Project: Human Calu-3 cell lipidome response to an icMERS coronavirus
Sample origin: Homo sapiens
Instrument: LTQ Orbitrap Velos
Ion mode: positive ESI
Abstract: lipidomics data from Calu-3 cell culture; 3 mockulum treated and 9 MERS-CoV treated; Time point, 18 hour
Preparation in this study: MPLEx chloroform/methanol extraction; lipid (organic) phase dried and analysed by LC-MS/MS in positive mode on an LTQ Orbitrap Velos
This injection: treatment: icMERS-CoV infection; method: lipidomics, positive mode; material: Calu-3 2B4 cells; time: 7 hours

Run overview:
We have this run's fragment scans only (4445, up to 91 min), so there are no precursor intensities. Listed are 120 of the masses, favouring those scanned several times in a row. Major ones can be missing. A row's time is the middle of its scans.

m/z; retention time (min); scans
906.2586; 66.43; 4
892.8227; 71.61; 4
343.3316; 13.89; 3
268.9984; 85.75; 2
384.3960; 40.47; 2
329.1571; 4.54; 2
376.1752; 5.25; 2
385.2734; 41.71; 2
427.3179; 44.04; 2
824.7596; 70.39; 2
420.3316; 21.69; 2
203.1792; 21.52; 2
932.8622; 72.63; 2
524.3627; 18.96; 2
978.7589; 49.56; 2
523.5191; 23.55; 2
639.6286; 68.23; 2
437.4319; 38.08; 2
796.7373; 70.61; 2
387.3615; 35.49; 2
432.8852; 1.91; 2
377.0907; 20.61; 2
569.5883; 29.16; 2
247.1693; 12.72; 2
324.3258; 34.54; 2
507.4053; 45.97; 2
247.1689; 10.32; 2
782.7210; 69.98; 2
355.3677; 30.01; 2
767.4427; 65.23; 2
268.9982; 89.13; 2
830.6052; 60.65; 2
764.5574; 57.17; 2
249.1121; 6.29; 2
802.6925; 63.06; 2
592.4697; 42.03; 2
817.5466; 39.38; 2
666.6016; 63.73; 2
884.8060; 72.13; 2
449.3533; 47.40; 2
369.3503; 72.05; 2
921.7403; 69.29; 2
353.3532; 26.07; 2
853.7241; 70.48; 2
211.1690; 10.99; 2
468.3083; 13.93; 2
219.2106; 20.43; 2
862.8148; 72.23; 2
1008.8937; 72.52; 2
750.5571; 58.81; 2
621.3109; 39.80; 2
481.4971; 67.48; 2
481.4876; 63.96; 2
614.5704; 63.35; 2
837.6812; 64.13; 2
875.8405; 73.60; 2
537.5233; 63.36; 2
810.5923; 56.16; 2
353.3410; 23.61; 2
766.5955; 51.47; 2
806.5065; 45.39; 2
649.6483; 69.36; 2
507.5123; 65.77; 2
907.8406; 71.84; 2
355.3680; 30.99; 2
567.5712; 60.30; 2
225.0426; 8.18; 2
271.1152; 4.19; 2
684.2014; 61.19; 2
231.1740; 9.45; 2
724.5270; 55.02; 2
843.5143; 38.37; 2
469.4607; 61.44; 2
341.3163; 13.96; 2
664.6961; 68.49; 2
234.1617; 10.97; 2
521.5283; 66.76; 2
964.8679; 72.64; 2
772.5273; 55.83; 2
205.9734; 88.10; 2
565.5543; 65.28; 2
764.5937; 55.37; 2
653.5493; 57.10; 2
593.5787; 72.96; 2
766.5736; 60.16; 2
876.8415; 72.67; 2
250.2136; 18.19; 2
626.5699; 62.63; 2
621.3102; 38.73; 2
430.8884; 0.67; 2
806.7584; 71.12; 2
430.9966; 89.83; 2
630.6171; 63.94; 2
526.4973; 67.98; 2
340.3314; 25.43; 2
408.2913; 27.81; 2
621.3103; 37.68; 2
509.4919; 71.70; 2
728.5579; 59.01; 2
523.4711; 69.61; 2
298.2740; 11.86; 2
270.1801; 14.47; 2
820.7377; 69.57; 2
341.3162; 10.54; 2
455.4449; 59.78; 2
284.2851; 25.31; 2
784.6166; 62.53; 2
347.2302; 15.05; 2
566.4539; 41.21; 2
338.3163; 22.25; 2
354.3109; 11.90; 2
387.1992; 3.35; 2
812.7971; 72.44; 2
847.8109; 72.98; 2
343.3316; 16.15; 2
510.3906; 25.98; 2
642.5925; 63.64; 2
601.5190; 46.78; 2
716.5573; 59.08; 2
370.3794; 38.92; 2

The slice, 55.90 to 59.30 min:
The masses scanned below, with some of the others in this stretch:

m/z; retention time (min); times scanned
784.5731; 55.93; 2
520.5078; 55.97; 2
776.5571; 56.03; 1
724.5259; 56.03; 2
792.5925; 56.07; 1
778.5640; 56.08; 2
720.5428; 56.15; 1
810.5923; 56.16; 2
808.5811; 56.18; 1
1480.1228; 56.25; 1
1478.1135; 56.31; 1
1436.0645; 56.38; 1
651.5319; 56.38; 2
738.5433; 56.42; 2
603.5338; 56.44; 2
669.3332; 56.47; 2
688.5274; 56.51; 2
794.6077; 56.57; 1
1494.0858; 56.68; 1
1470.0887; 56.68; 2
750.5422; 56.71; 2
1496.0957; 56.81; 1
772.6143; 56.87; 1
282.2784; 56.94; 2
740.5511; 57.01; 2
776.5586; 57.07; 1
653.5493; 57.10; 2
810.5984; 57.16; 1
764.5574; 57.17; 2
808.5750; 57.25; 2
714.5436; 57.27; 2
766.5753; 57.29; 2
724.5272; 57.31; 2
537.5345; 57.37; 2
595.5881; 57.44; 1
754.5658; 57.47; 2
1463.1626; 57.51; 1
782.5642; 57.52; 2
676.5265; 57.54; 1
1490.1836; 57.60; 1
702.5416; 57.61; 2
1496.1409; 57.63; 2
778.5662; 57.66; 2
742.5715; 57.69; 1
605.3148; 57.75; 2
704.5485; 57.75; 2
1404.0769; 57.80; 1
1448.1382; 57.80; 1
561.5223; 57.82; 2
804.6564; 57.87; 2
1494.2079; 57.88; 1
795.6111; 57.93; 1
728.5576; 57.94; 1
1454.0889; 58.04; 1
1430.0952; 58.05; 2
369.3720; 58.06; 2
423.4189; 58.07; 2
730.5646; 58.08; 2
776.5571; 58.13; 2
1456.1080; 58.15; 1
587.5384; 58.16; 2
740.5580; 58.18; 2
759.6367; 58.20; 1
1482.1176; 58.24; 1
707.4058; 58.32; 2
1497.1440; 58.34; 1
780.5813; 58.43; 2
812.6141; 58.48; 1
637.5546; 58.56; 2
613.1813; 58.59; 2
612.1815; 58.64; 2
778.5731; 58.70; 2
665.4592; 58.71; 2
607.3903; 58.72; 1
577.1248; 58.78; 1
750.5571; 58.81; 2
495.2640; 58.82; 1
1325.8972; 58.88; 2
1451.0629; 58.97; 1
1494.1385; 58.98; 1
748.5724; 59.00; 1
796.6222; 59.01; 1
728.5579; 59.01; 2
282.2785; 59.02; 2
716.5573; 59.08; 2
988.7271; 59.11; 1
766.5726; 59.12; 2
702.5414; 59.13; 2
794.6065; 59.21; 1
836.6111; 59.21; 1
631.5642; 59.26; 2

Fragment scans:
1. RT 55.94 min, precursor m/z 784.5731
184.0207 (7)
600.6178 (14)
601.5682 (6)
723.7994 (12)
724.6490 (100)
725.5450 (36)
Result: Best ion formula, uncertain: C42H82NNaO8P+. What was isolated is the M+2 isotope of that ion.

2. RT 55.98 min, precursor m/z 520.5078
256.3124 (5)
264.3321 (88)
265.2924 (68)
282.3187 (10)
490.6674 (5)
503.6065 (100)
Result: Best ion formula, uncertain: C34H66NO2+. Much of the strong signal is not assigned to this ion.

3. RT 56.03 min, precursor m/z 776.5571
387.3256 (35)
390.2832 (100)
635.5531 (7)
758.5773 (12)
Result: Best ion formula, uncertain: C45H79NO7P+. A better scan would help confirm this.

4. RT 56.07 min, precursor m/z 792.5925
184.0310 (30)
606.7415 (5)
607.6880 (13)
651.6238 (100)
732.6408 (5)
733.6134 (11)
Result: Best ion formula, uncertain: C46H83NO7P+. A better scan would help confirm this.

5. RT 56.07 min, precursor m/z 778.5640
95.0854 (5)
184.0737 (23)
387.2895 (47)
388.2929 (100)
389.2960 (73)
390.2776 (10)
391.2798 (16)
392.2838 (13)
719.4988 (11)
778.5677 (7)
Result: Best ion formula, uncertain: C45H79NO7P+. What was isolated is the M+2 isotope of that ion.

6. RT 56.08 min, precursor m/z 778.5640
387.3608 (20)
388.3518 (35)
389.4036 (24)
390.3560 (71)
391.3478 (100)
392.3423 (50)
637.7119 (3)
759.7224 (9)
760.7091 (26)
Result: Best ion formula, uncertain: C45H79NO7P+. What was isolated is the M+2 isotope of that ion.

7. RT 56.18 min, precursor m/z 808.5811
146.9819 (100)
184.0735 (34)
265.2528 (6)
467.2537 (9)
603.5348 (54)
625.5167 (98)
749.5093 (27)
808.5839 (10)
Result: A weak lead: PC 36:2, C44H84NO8P, [M+Na]+. A better scan would help confirm this.
Assigned peaks: m/z 146.9819 C2H5NaO4P+; m/z 265.2528 C18H33O+; m/z 467.2537 C23H41NaO6P+; m/z 749.5093 C41H75NaO8P+ (loss of C3H9N); m/z 808.5839 C44H84NNaO8P+ (precursor)

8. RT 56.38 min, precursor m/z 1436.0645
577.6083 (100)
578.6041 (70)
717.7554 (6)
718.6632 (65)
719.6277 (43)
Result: Best ion formula, uncertain: C78H153N2O16P2+. Another ion of the same compound would help confirm this. Much of the strong signal is not assigned to this ion.

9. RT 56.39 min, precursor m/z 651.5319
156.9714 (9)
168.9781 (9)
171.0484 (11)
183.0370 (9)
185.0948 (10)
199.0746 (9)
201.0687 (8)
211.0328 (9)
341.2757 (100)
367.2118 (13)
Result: Composition C43H71O4+; not identified further. A better scan would help confirm this. Much of the strong signal is not assigned to this ion.

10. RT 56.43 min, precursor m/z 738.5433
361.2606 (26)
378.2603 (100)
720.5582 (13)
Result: Composition C42H77NO7P+; not identified further. A better scan would help confirm this.

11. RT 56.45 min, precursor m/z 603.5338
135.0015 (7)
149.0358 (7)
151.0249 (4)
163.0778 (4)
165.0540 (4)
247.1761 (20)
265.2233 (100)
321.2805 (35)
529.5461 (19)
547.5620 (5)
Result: Best ion formula, uncertain: C39H71O4+.

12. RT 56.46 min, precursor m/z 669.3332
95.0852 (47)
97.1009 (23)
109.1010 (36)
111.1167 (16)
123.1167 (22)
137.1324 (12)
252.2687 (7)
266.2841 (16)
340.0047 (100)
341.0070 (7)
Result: Low-mass fragments fit 137.1324 C10H17+, 123.1167 C9H15+, 111.1167 C8H15+, 109.1010 C8H13+, 97.1009 C7H13+, 95.0852 C7H11+. Formula: undetermined. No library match.

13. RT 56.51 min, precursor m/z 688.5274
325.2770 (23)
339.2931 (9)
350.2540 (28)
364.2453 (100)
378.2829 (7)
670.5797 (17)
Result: Best ion formula, uncertain: C38H75NO7P+.

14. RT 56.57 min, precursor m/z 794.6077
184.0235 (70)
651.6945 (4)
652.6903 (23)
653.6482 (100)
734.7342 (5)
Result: Best ion formula, uncertain: C46H85NO7P+. A better scan would help confirm this.
Assigned peaks: m/z 653.6482 C45H83NO+•

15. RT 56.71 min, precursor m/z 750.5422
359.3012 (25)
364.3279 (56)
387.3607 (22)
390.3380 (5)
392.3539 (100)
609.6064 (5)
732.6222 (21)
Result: Best ion formula, uncertain: C43H77NO7P+. A better scan would help confirm this.
Assigned peaks: m/z 387.3607 C27H47O+; m/z 390.3380 C25H44NO2+; m/z 392.3539 C25H46NO2+

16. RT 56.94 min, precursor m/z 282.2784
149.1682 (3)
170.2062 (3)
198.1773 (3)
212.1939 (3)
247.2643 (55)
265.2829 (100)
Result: Best ion formula, uncertain: C18H36NO+. Much of the strong signal is not assigned to this ion.

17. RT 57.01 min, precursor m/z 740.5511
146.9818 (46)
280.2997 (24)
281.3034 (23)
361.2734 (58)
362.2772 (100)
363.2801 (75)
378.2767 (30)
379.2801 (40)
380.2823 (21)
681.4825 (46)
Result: Best ion formula, uncertain: C40H80NNaO7P+. A better scan would help confirm this.
Assigned peaks: m/z 146.9818 C2H5NaO4P+; m/z 280.2997 C19H38N+; m/z 361.2734 C23H37O3+; m/z 379.2801 C21H40NaO4+; m/z 681.4825 C37H71NaO7P+ (loss of C3H9N)

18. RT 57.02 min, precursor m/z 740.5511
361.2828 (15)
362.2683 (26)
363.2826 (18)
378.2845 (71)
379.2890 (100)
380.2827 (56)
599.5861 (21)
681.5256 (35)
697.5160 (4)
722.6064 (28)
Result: Best ion formula, uncertain: C40H80NNaO7P+. A better scan would help confirm this.

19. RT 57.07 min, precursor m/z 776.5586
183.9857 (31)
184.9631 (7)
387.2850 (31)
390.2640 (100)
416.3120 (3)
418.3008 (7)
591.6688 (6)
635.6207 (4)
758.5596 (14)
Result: Best ion formula, uncertain: C45H79NO7P+. A better scan would help confirm this.
Assigned peaks: m/z 390.2640 C23H36NO4+

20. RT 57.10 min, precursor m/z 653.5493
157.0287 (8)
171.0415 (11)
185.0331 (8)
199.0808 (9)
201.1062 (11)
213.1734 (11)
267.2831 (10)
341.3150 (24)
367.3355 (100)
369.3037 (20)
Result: Composition C43H73O4+; not identified further. A better scan would help confirm this.
Assigned peaks: m/z 367.3355 C27H43+

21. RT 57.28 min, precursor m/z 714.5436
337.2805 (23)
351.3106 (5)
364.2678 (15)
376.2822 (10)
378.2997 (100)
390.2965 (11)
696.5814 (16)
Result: Composition C40H77NO7P+; not identified further. A better scan would help confirm this.
Assigned peaks: m/z 378.2997 C23H40NO3+

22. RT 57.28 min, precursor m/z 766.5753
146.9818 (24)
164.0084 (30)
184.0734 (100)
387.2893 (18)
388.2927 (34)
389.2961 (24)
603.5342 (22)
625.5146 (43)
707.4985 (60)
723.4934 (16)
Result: Best ion formula, uncertain: C44H81NO7P+. Likely class: Glycerophospholipids.
Assigned peaks: m/z 184.0734 C5H15NO4P+; m/z 387.2893 C25H39O3+; m/z 603.5342 C39H71O4+; m/z 625.5146 C34H74O7P+; m/z 707.4985 C41H72O7P+ (loss of C3H9N)

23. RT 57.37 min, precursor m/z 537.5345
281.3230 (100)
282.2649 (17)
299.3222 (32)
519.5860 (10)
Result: Composition C34H69N2O2+; not identified further. A better scan would help confirm this.

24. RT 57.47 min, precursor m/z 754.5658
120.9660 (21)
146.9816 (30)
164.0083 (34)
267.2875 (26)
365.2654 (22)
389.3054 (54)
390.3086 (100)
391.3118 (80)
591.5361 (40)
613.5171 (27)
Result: Formula: undetermined. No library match.

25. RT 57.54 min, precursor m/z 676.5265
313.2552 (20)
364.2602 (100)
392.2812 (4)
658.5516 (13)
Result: C37H75NO7P+; most likely C37H74NO7P as [M+H]+. No structure assigned.
Assigned peaks: m/z 364.2602 C18H39NO4P+

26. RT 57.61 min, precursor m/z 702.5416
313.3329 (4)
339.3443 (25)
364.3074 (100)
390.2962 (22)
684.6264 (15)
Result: Composition C39H77NO7P+; not identified further. A better scan would help confirm this.

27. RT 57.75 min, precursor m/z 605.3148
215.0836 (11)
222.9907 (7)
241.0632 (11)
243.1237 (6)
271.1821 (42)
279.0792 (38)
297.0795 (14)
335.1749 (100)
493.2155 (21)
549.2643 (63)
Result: [M+H]+ of C33H50O6P2, probably Bis (2,4-di-tert-butylphenyl) pentaerythritol diphosphite, CC(C)(C)c1ccc(OP2OCC3(CO2)COP(Oc2ccc(C(C)(C)C)cc2C(C)(C)C)OC3)c(C(C)(C)C)c1. Likely class: Benzene and substituted derivatives. A better scan would help confirm this.
Chance of each structure for C33H50O6P2 [M+H]+: Bis (2,4-di-tert-butylphenyl) pentaerythritol diphosphite, CC(C)(C)c1ccc(OP2OCC3(CO2)COP(Oc2ccc(C(C)(C)C)cc2C(C)(C)C)OC3)c(C(C)(C)C)c1 (73%); something else (27%)
Assigned peaks: m/z 215.0836 C10H16O3P+; m/z 297.0795 C14H19O3P2+; m/z 335.1749 C12H33O6P2+

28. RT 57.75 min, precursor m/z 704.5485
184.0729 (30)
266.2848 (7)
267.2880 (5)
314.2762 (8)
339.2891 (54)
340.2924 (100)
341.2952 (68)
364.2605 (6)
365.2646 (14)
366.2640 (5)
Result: Composition C39H77NO7P+; not identified further. What was isolated is the M+2 isotope of that ion.

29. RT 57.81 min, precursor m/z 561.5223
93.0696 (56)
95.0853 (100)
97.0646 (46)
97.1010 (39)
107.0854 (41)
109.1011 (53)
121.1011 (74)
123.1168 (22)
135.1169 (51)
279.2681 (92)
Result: Best ion formula, uncertain: C37H69O3+.
Assigned peaks: m/z 93.0696 C7H9+; m/z 95.0853 C7H11+; m/z 97.0646 C6H9O+; m/z 97.1010 C7H13+; m/z 107.0854 C8H11+; m/z 109.1011 C8H13+; m/z 121.1011 C9H13+; m/z 123.1168 C9H15+; m/z 135.1169 C10H15+; m/z 279.2681 C19H35O+

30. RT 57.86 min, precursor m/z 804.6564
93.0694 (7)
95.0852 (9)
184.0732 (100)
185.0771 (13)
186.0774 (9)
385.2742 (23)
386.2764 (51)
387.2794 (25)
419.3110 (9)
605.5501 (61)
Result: Low-mass fragments fit 95.0852 C7H11+, 93.0694 C7H9+. Formula: undetermined. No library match.

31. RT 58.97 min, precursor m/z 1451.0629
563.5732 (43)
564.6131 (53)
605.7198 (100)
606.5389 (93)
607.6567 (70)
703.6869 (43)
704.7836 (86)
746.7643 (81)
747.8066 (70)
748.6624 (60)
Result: Best ion formula, uncertain: C79H154NO17P2+. A better scan would help confirm this. Much of the strong signal is not assigned to this ion.

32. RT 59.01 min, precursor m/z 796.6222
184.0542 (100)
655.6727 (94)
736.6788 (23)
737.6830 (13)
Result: Best ion formula, uncertain: C46H87NO7P+. A better scan would help confirm this. Much of the strong signal is not assigned to this ion.

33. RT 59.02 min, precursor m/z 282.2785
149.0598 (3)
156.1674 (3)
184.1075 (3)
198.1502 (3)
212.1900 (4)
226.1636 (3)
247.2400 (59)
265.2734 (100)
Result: Best ion formula, uncertain: C18H36NO+. Much of the strong signal is not assigned to this ion.

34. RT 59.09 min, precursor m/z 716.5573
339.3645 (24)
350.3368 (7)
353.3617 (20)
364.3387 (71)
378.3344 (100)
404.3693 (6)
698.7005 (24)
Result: Best ion formula, uncertain: C40H79NO7P+. A better scan would help confirm this.

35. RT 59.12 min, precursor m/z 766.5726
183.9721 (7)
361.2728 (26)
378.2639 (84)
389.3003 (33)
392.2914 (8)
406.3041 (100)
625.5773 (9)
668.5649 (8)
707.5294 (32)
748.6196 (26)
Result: Best ion formula, uncertain: C44H81NO7P+.

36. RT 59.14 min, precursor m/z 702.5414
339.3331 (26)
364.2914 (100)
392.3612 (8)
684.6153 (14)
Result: Composition C39H77NO7P+; not identified further. A better scan would help confirm this.

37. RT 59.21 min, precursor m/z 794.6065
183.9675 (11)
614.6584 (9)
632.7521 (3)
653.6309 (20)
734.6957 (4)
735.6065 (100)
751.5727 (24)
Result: A weak lead: PC 38:3, C46H86NO8P, [M+H-H2O]+. A better scan would help confirm this.
Assigned peaks: m/z 614.6584 C43H84N+; m/z 735.6065 C45H84O5P+ (loss of CHNO2)

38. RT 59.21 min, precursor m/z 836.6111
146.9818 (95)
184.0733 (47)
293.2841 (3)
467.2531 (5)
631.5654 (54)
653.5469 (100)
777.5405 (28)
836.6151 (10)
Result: C46H88NNaO8P+; most likely C46H88NO8P as [M+Na]+. No structure assigned. Likely class: Glycerophospholipids. A better scan would help confirm this.
Assigned peaks: m/z 146.9818 C2H5NaO4P+; m/z 467.2531 C23H41NaO6P+; m/z 777.5405 C43H79NaO8P+ (loss of C3H9N); m/z 836.6151 C46H88NNaO8P+ (precursor)

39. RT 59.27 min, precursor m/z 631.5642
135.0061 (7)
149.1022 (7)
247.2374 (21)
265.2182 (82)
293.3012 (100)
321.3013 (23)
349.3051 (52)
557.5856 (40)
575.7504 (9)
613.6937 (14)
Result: Best ion formula, uncertain: C41H75O4+. A better scan would help confirm this.

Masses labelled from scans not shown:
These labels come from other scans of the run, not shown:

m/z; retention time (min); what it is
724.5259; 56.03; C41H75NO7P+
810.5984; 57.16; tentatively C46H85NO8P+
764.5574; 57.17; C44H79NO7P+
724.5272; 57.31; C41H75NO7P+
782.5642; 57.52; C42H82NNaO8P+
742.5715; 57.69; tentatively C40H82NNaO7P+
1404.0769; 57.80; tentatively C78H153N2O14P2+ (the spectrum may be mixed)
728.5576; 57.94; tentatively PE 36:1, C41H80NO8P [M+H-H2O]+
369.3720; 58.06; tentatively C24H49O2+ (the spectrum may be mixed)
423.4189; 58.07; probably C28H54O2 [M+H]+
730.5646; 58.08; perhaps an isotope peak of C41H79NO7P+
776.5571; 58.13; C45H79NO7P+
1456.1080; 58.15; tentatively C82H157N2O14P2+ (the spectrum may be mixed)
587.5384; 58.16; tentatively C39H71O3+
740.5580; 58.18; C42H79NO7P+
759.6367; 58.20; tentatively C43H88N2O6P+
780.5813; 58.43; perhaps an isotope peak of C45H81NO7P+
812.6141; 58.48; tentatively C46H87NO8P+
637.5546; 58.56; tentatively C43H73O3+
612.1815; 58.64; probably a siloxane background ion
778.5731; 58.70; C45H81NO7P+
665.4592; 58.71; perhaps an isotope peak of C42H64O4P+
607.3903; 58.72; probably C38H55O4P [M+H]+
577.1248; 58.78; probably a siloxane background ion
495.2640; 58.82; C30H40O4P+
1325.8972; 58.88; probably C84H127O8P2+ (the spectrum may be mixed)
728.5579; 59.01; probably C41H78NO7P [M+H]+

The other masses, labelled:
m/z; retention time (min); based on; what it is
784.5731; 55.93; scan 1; perhaps an isotope peak of C42H82NNaO8P+
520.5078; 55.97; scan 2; tentatively C34H66NO2+ (the spectrum may be mixed)
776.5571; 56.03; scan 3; tentatively C45H79NO7P+
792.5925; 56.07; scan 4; tentatively C46H83NO7P+
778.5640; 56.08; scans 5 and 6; perhaps an isotope peak of C45H79NO7P+
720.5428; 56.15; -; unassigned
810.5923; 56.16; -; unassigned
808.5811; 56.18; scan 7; tentatively PC 36:2, C44H84NO8P [M+Na]+
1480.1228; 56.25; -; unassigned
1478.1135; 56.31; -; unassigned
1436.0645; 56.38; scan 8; tentatively C78H153N2O16P2+ (the spectrum may be mixed)
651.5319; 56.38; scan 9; probably C43H71O4+ (the spectrum may be mixed)
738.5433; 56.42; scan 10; probably C42H77NO7P+
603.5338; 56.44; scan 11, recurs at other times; tentatively C39H71O4+ (perhaps background, or a peak's tail)
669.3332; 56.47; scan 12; unassigned
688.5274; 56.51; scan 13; tentatively C38H75NO7P+
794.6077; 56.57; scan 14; tentatively C46H85NO7P+
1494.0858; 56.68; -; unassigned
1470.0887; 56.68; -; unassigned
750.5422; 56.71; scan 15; tentatively C43H77NO7P+
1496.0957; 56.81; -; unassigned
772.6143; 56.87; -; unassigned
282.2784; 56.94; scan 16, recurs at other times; tentatively C18H36NO+ (the spectrum may be mixed) (perhaps background, or a peak's tail)
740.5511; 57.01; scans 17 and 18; tentatively C40H80NNaO7P+
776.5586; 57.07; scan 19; tentatively C45H79NO7P+
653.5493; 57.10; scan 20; probably C43H73O4+
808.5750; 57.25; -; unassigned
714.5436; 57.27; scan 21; probably C40H77NO7P+
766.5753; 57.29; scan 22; tentatively C44H81NO7P+
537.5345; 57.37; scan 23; probably C34H69N2O2+
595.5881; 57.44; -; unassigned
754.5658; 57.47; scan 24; unassigned
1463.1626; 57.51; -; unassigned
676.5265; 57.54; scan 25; probably C37H74NO7P [M+H]+
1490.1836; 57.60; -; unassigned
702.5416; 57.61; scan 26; probably C39H77NO7P+
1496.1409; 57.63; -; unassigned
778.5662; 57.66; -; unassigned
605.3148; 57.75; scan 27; likely Bis (2,4-di-tert-butylphenyl) pentaerythritol diphosphite, C33H50O6P2 [M+H]+, usually a lab contaminant
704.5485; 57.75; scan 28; perhaps an isotope peak of C39H77NO7P+
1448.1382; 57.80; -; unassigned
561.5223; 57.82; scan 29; tentatively C37H69O3+
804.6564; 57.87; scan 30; unassigned
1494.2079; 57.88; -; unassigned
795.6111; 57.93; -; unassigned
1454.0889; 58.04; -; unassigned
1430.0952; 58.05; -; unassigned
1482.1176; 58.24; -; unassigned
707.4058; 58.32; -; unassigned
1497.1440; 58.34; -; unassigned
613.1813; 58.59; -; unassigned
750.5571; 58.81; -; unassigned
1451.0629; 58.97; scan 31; tentatively C79H154NO17P2+ (the spectrum may be mixed)
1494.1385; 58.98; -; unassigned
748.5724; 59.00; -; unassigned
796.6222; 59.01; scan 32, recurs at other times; tentatively C46H87NO7P+ (the spectrum may be mixed) (perhaps background, or a peak's tail)
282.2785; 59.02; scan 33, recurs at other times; tentatively C18H36NO+ (the spectrum may be mixed) (perhaps background, or a peak's tail)
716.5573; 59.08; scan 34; tentatively C40H79NO7P+
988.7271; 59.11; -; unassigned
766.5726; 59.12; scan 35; tentatively C44H81NO7P+
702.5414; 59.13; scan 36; probably C39H77NO7P+
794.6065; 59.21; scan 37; tentatively PC 38:3, C46H86NO8P [M+H-H2O]+
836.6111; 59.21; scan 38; probably C46H88NO8P [M+Na]+
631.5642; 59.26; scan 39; tentatively C41H75O4+